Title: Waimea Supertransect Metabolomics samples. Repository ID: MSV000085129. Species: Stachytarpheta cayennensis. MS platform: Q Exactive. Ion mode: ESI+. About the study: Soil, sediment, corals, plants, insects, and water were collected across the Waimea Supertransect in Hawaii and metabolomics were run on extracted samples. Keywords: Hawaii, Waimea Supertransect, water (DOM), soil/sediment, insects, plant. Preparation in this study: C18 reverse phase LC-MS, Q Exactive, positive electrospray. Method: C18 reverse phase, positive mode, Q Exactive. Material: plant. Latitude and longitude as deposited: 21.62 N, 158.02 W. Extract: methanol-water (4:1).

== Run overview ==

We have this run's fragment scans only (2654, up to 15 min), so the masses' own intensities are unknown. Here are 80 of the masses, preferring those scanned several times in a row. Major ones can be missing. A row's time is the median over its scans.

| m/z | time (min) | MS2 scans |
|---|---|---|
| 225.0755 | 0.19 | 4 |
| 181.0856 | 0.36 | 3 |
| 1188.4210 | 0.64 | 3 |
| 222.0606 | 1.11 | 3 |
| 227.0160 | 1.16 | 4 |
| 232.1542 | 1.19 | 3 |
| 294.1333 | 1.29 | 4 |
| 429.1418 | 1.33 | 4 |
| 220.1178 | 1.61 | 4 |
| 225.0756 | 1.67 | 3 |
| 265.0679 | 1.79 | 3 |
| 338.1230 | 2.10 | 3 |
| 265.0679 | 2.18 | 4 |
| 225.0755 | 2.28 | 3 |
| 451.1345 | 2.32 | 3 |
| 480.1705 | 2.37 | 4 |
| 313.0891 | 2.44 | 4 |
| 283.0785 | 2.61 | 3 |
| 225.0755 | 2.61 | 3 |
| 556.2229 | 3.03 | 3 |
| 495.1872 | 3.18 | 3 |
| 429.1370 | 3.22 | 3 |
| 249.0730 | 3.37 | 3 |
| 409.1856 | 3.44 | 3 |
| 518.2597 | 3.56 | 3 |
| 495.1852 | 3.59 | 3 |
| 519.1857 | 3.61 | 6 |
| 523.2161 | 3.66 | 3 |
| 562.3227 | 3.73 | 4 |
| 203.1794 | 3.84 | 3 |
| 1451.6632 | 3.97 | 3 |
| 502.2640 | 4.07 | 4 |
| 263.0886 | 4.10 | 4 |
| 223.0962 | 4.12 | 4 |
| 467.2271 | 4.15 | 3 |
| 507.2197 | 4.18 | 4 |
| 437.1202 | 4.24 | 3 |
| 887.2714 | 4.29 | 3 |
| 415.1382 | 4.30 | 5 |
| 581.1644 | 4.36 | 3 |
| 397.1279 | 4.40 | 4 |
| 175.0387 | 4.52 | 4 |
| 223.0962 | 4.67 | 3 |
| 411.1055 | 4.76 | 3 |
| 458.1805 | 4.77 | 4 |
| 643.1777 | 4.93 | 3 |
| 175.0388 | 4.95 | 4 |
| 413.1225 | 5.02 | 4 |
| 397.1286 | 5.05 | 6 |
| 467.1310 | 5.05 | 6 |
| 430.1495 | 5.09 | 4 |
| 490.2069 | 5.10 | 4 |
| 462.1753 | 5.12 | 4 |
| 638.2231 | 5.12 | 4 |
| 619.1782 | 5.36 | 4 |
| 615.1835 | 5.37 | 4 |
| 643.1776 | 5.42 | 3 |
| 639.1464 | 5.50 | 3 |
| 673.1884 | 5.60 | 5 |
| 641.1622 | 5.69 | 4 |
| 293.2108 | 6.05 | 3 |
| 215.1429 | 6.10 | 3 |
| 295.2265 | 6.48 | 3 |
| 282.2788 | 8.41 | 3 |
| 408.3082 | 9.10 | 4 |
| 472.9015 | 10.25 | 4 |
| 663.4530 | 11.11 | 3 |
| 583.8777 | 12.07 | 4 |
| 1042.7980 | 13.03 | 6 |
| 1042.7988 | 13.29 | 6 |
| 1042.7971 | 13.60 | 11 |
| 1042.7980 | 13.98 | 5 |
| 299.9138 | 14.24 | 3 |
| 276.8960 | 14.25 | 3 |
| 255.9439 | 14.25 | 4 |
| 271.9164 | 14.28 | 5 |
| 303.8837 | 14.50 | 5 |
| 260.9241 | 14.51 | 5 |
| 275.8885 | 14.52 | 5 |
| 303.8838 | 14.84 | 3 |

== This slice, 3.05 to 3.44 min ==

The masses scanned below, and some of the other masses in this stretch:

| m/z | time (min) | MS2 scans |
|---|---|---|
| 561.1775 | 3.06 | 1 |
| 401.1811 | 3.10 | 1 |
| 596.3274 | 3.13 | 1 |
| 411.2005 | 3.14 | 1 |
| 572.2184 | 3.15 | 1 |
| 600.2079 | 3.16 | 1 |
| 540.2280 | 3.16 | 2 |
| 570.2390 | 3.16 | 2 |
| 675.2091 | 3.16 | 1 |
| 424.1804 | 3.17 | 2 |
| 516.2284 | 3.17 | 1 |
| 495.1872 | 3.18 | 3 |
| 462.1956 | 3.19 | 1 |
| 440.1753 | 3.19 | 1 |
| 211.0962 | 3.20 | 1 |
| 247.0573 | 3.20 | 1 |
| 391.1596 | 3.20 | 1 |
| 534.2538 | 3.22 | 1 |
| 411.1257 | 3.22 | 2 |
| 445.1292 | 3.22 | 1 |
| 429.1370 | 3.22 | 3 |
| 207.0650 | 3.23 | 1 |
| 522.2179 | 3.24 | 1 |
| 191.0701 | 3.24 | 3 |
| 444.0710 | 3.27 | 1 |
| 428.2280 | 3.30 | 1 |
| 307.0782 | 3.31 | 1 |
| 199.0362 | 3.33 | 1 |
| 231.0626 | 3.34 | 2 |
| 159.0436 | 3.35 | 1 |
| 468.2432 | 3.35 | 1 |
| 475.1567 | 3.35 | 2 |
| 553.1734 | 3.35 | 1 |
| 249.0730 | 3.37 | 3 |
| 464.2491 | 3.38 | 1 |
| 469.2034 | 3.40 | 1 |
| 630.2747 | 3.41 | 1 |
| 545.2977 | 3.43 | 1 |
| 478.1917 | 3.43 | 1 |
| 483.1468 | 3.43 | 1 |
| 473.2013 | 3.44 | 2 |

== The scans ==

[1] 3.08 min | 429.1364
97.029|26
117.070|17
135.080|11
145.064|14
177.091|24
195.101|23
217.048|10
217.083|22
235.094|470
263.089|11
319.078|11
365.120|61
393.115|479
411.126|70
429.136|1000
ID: Likely formula C17H26O11 ([M+Na]+, ion C17H26NaO11+). A better scan would help confirm this.
Peak assignments: 429.136 C17H26NaO11+ precursor | 411.126 C17H24NaO10+ loss of H2O | 365.120 C16H22NaO8+ loss of CH2O2 + H2O | 235.094 C11H16NaO4+ | 217.083 C11H14NaO3+ | 195.101 C11H15O3+ | 177.091 C11H13O2+ | 97.029 C5H5O2+

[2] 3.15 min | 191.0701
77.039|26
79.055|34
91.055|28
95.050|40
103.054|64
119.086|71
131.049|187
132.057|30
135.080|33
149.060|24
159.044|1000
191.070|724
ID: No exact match. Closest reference: Sinapyl alcohol, COc1cc(C=CCO)cc(OC)c1O ([M+H-H2O]+ 193.0859), shifted by -2.0157 (-H2). That gives C11H11O3+. The link is tentative.
Peak assignments: 191.070 C11H11O3+ precursor | 159.044 C10H7O2+ loss of CH4O | 149.060 C9H9O2+ loss of C2H2O | 135.080 C9H11O+ loss of C2O2 | 131.049 C9H7O+ loss of C2H4O2 | 119.086 C9H11+ loss of C2O3 | 103.054 C8H7+ loss of C3H4O3 | 95.050 C6H7O+ loss of C5H4O2 | 91.055 C7H7+ | 79.055 C6H7+ | 77.039 C6H5+

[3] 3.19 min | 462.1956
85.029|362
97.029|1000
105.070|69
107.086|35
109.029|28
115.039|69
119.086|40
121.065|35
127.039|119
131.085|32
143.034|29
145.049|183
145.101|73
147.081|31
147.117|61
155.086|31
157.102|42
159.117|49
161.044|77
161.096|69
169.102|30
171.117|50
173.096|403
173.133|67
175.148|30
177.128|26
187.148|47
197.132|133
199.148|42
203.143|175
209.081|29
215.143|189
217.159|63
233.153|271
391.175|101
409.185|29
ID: Likely formula C20H28O11 ([M+NH4]+, ion C20H32NO11+). A better scan would help confirm this.
Peak assignments: 233.153 C15H21O2+ | 217.159 C15H21O+ | 215.143 C15H19O+ | 203.143 C14H19O+ | 199.148 C15H19+ | 197.132 C15H17+ | 187.148 C14H19+ | 173.133 C13H17+ | 173.096 C12H13O+ | 171.117 C13H15+ | 161.096 C11H13O+ | 161.044 C6H9O5+ | 159.117 C12H15+ | 157.102 C12H13+ | 147.117 C11H15+ | 145.101 C11H13+ | 145.049 C6H9O4+ | 127.039 C6H7O3+ | 115.039 C5H7O3+ | 105.070 C8H9+ | 97.029 C5H5O2+ | 85.029 C4H5O2+

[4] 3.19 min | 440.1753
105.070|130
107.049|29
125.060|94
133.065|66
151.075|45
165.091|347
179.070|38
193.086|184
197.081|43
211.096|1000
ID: Likely formula C17H26O12 ([M+NH4]+, ion C17H30NO12+).
Peak assignments: 211.096 C11H15O4+ | 197.081 C10H13O4+ | 193.086 C11H13O3+ | 165.091 C10H13O2+ | 151.075 C9H11O2+ | 133.065 C9H9O+ | 125.060 C7H9O2+ | 105.070 C8H9+

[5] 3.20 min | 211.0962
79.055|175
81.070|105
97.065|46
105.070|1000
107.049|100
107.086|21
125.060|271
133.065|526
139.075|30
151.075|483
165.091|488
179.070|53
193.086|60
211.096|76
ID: Level 3: related to the [M+H]+ ion of 1-acetyl-2,4-dimethoxybenzene, COc1ccc(C(C)=O)c(OC)c1, with +CH2O (+30.0106 Da). So [M+H]+ of C11H14O4. Treat the relationship as a lead only.
Peak assignments: 211.096 C11H15O4+ precursor | 193.086 C11H13O3+ loss of H2O | 165.091 C10H13O2+ loss of CH2O2 | 151.075 C9H11O2+ loss of C2H4O2 | 139.075 C8H11O2+ loss of C3H4O2 | 133.065 C9H9O+ loss of C2H6O3 | 125.060 C7H9O2+ loss of C4H6O2 | 107.086 C8H11+ | 107.049 C7H7O+ | 105.070 C8H9+ | 79.055 C6H7+

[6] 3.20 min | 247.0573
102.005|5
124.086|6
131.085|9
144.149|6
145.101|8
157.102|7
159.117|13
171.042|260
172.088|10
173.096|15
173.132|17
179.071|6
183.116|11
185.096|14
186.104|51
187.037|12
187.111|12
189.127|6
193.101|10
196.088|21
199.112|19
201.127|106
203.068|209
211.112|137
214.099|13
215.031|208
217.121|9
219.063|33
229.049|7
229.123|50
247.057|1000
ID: Likely formula C11H12O5 ([M+Na]+, ion C11H12NaO5+). A better scan would help confirm this.
Peak assignments: 247.057 C11H12NaO5+ precursor | 219.063 C10H12NaO4+ loss of CO | 215.031 C10H8NaO4+ loss of CH4O | 203.068 C10H12NaO3+ loss of CO2 | 187.037 C9H8NaO3+ loss of C2H4O2 | 171.042 C9H8NaO2+ loss of C2H4O3

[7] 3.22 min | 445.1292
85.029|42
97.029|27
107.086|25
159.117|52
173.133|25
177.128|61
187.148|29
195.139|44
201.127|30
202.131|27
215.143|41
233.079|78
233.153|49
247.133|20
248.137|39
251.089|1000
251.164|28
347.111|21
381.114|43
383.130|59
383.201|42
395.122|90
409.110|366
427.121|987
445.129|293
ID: Comes out with scan 4, and the two masses fit one molecule, C17H26O12, as [M+NH4]+ there and [M+Na]+ here. From this scan alone: Losses from the precursor: H2O to 427.121. Low-mass fragments fit 159.117 C12H15+. No confident formula. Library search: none.

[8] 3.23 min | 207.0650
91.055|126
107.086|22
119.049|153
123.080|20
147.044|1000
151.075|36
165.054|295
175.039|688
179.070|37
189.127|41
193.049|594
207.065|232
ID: The ion is C11H11O4+.
Peak assignments: 207.065 C11H11O4+ precursor | 193.049 C10H9O4+ loss of CH2 | 175.039 C10H7O3+ loss of CH4O | 165.054 C9H9O3+ loss of C2H2O | 147.044 C9H7O2+ loss of C2H4O2 | 119.049 C8H7O+ loss of C3H4O3 | 91.055 C7H7+

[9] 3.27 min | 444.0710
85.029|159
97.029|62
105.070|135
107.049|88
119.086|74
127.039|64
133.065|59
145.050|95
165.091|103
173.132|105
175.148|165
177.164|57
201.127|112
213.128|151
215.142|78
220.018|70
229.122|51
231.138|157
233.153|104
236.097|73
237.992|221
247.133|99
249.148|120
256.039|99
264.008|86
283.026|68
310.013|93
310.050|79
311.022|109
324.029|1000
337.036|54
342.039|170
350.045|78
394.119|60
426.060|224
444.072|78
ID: Reads as calcium adduct ion (CaC14H25O11Cl+).

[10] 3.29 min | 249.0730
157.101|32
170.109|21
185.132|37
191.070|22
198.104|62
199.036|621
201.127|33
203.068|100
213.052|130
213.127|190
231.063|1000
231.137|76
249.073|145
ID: Tentatively Genipin, COC(=O)C1=COC(O)C2C(CO)=CCC12 (C11H14O5, [M+Na]+).
Peak assignments: 249.073 C11H14NaO5+ precursor | 231.063 C11H12NaO4+ loss of H2O | 203.068 C10H12NaO3+ loss of CH2O2
Ranked candidates for C11H14O5 [M+Na]+: Genipin, COC(=O)C1=COC(O)C2C(CO)=CCC12, p=58% | COC(=O)C1=C2CCC(C)=C2C(O)OC1O, p=7% | other, p=35%

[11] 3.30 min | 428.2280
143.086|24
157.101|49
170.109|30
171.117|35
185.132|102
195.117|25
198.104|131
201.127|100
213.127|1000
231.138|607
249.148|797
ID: [M+NH4]+ of C21H30O8; a weak lead is Pteroside D, Cc1cc2c(c(C)c1CCOC1OC(CO)C(O)C(O)C1O)C(=O)C(C)(C)C2O or something close to it.
Peak assignments: 249.148 C15H21O3+ | 231.138 C15H19O2+ | 213.127 C15H17O+ | 201.127 C14H17O+ | 198.104 C14H14O+• | 185.132 C14H17+ | 157.101 C12H13+
Ranked candidates for C21H30O8 [M+NH4]+: Pteroside D, Cc1cc2c(c(C)c1CCOC1OC(CO)C(O)C(O)C1O)C(=O)C(C)(C)C2O, p=31% | Pteroside A, Cc1cc2c(c(C)c1CCOC1OC(CO)C(O)C(O)C1O)C(=O)C(C)(CO)C2, p=24% | Cc1cc2c(c(CO)c1CCOC1OC(CO)C(O)C(O)C1O)C(=O)C(C)C2C, p=4% | other, p=41%

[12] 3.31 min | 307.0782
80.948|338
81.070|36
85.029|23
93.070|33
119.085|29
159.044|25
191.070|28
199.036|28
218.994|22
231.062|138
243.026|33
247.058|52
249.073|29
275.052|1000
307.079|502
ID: Likely formula C13H16O7 ([M+Na]+, ion C13H16NaO7+).
Peak assignments: 307.079 C13H16NaO7+ precursor | 275.052 C12H12NaO6+ loss of CH4O | 247.058 C11H12NaO5+ loss of C2H4O2 | 231.062 C11H12NaO4+ loss of C2H4O3

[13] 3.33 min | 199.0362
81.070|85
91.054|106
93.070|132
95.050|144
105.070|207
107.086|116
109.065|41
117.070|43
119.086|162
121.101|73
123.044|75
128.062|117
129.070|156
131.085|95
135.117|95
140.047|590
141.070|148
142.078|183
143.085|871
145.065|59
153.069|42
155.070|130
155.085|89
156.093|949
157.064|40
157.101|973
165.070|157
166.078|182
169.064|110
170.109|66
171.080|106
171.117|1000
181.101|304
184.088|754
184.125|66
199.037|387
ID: Best ion formula, uncertain: C10H8NaO3+. May be an in-source fragment.

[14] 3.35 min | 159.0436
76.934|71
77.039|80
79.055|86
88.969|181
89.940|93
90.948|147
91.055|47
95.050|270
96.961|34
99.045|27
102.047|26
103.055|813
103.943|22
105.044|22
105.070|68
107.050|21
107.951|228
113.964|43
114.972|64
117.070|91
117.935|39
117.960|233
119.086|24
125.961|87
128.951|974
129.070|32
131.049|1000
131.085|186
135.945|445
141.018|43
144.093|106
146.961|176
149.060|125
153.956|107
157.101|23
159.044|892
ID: Best ion formula, uncertain: C10H7O2+.

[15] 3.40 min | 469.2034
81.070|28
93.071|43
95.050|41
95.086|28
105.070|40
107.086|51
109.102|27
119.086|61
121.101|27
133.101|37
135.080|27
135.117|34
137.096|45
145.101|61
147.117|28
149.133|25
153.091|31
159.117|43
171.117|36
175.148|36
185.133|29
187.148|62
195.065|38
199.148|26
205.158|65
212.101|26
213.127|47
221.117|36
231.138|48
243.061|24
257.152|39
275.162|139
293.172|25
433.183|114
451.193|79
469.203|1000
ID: Likely formula C21H34O10 ([M+Na]+, ion C21H34NaO10+). A better scan would help confirm this.
Peak assignments: 469.203 C21H34NaO10+ precursor | 451.193 C21H32NaO9+ loss of H2O | 293.172 C15H26NaO4+ | 275.162 C15H24NaO3+ | 257.152 C15H22NaO2+ | 231.138 C15H19O2+ | 221.117 C13H17O3+ | 213.127 C15H17O+ | 205.158 C14H21O+ | 199.148 C15H19+ | 195.065 C10H11O4+ | 187.148 C14H19+ | 185.133 C14H17+ | 175.148 C13H19+ | 171.117 C13H15+ | 159.117 C12H15+ | 153.091 C9H13O2+ | 149.133 C11H17+ | 147.117 C11H15+ | 145.101 C11H13+ | 137.096 C9H13O+ | 135.117 C10H15+ | 135.080 C9H11O+ | 133.101 C10H13+ | 121.101 C9H13+ | 119.086 C9H11+ | 109.102 C8H13+ | 107.086 C8H11+ | 105.070 C8H9+ | 95.086 C7H11+ | 95.050 C6H7O+ | 93.071 C7H9+ | 81.070 C6H9+

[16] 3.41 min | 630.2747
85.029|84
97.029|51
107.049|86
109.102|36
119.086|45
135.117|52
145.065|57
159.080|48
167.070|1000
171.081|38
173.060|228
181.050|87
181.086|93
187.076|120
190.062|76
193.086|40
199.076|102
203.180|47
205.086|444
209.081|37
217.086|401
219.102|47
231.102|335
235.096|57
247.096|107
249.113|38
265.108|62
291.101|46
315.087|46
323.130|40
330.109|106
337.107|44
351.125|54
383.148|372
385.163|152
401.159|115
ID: [M+NH4]+ of C29H40O14; a weak lead is COc1cc(C(OC)C2COC(c3cc(OC)c(O)c(OC)c3)C2COC2OC(CO)C(O)C(O)C2O)cc(OC)c1O or something close to it. Likely class: Lignan glycosides.
Peak assignments: 337.107 C20H17O5+ | 330.109 C18H18O6+• | 315.087 C17H15O6+ | 291.101 C19H15O3+ | 265.108 C14H17O5+ | 247.096 C14H15O4+ | 231.102 C14H15O3+ | 219.102 C13H15O3+ | 217.086 C13H13O3+ | 205.086 C12H13O3+ | 203.180 C15H23+ | 199.076 C13H11O2+ | 187.076 C12H11O2+ | 181.086 C10H13O3+ | 181.050 C9H9O4+ | 173.060 C11H9O2+ | 167.070 C9H11O3+ | 159.080 C11H11O+ | 145.065 C10H9O+ | 135.117 C10H15+ | 119.086 C9H11+ | 107.049 C7H7O+ | 97.029 C5H5O2+ | 85.029 C4H5O2+
Ranked candidates for C29H40O14 [M+NH4]+: COc1cc(C(OC)C2COC(c3cc(OC)c(O)c(OC)c3)C2COC2OC(CO)C(O)C(O)C2O)cc(OC)c1O, p=41% | COc1cc(C2OCC(C(OC)c3cc(OC)c(OC4OC(CO)C(O)C(O)C4O)c(OC)c3)C2CO)cc(OC)c1O (in silico), p=4% | other, p=55%

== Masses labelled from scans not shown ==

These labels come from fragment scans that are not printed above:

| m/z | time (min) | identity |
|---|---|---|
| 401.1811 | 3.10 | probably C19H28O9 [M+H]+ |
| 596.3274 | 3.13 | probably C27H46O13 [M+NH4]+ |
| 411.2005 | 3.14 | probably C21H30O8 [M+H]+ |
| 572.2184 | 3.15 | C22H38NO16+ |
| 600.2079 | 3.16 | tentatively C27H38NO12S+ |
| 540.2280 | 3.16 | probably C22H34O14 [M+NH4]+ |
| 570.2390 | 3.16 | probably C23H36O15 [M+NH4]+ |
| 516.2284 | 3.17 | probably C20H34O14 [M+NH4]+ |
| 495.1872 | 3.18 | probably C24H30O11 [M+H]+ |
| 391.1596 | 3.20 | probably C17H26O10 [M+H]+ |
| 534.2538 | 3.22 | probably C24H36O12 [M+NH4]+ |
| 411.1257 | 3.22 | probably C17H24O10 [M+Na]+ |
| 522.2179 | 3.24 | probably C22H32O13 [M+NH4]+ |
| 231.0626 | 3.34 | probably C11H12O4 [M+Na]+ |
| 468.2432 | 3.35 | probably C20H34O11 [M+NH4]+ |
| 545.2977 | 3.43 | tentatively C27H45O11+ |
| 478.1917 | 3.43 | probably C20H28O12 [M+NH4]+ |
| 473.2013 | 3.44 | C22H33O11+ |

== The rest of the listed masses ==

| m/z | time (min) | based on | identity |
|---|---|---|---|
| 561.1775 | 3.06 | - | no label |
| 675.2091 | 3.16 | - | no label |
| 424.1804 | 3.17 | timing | probably [M+NH4]+ of the molecule that gives 429.1370 (C17H26O11) |
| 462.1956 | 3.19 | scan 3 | probably C20H28O11 [M+NH4]+ |
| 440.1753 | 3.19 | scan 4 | probably C17H26O12 [M+NH4]+ |
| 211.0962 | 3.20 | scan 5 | probably C11H14O4 [M+H]+ |
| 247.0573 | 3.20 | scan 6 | probably C11H12O5 [M+Na]+ |
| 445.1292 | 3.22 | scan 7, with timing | probably [M+Na]+ of the molecule that gives 440.1753 (C17H26O12) |
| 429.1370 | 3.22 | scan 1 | probably C17H26O11 [M+Na]+ |
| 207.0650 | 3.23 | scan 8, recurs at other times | C11H11O4+ (perhaps background, or a peak's tail) |
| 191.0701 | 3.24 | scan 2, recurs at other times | C11H11O3+ (perhaps background, or a peak's tail) |
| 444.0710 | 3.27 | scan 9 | probably a calcium adduct ion |
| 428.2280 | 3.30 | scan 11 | tentatively Pteroside D or an isomer, C21H30O8 [M+NH4]+ |
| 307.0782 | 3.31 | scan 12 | probably C13H16O7 [M+Na]+ |
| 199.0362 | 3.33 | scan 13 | tentatively C10H8NaO3+ |
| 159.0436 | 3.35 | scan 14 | tentatively C10H7O2+ |
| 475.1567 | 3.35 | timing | probably [2M+Na]+ of the molecule that gives 249.0730 (tentatively Genipin) |
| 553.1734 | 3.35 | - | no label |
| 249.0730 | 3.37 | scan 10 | tentatively Genipin, C11H14O5 [M+Na]+ |
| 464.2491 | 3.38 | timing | probably [M+NH4]+ of the molecule that gives 469.2034 (C21H34O10) |
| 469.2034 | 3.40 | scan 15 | probably C21H34O10 [M+Na]+ |
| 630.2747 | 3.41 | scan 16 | tentatively COc1cc(C(OC)C2COC(c3cc(OC)c(O)c(OC)c3)C2COC2OC(CO)C(O)C(O)C2O)cc(OC)c1O or an isomer, C29H40O14 [M+NH4]+ |
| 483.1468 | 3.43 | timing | probably [M+Na]+ of the molecule that gives 478.1917 (C20H28O12) |

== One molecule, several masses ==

- At 3.19 min, 2 masses probably come from one molecule, C17H26O12: 440.1753 [M+NH4]+ and 445.1292 [M+Na]+.
- At 3.22 min, 2 masses probably come from one molecule, C17H26O11: 429.1370 [M+Na]+ and 424.1804 [M+NH4]+.
- At 3.37 min, 2 masses probably come from one molecule, tentatively Genipin (C11H14O5): 249.0730 [M+Na]+ and 475.1567 [2M+Na]+.
- At 3.40 min, 2 masses probably come from one molecule, C21H34O10: 469.2034 [M+Na]+ and 464.2491 [M+NH4]+.
- At 3.43 min, 2 masses probably come from one molecule, C20H28O12: 478.1917 [M+NH4]+ and 483.1468 [M+Na]+.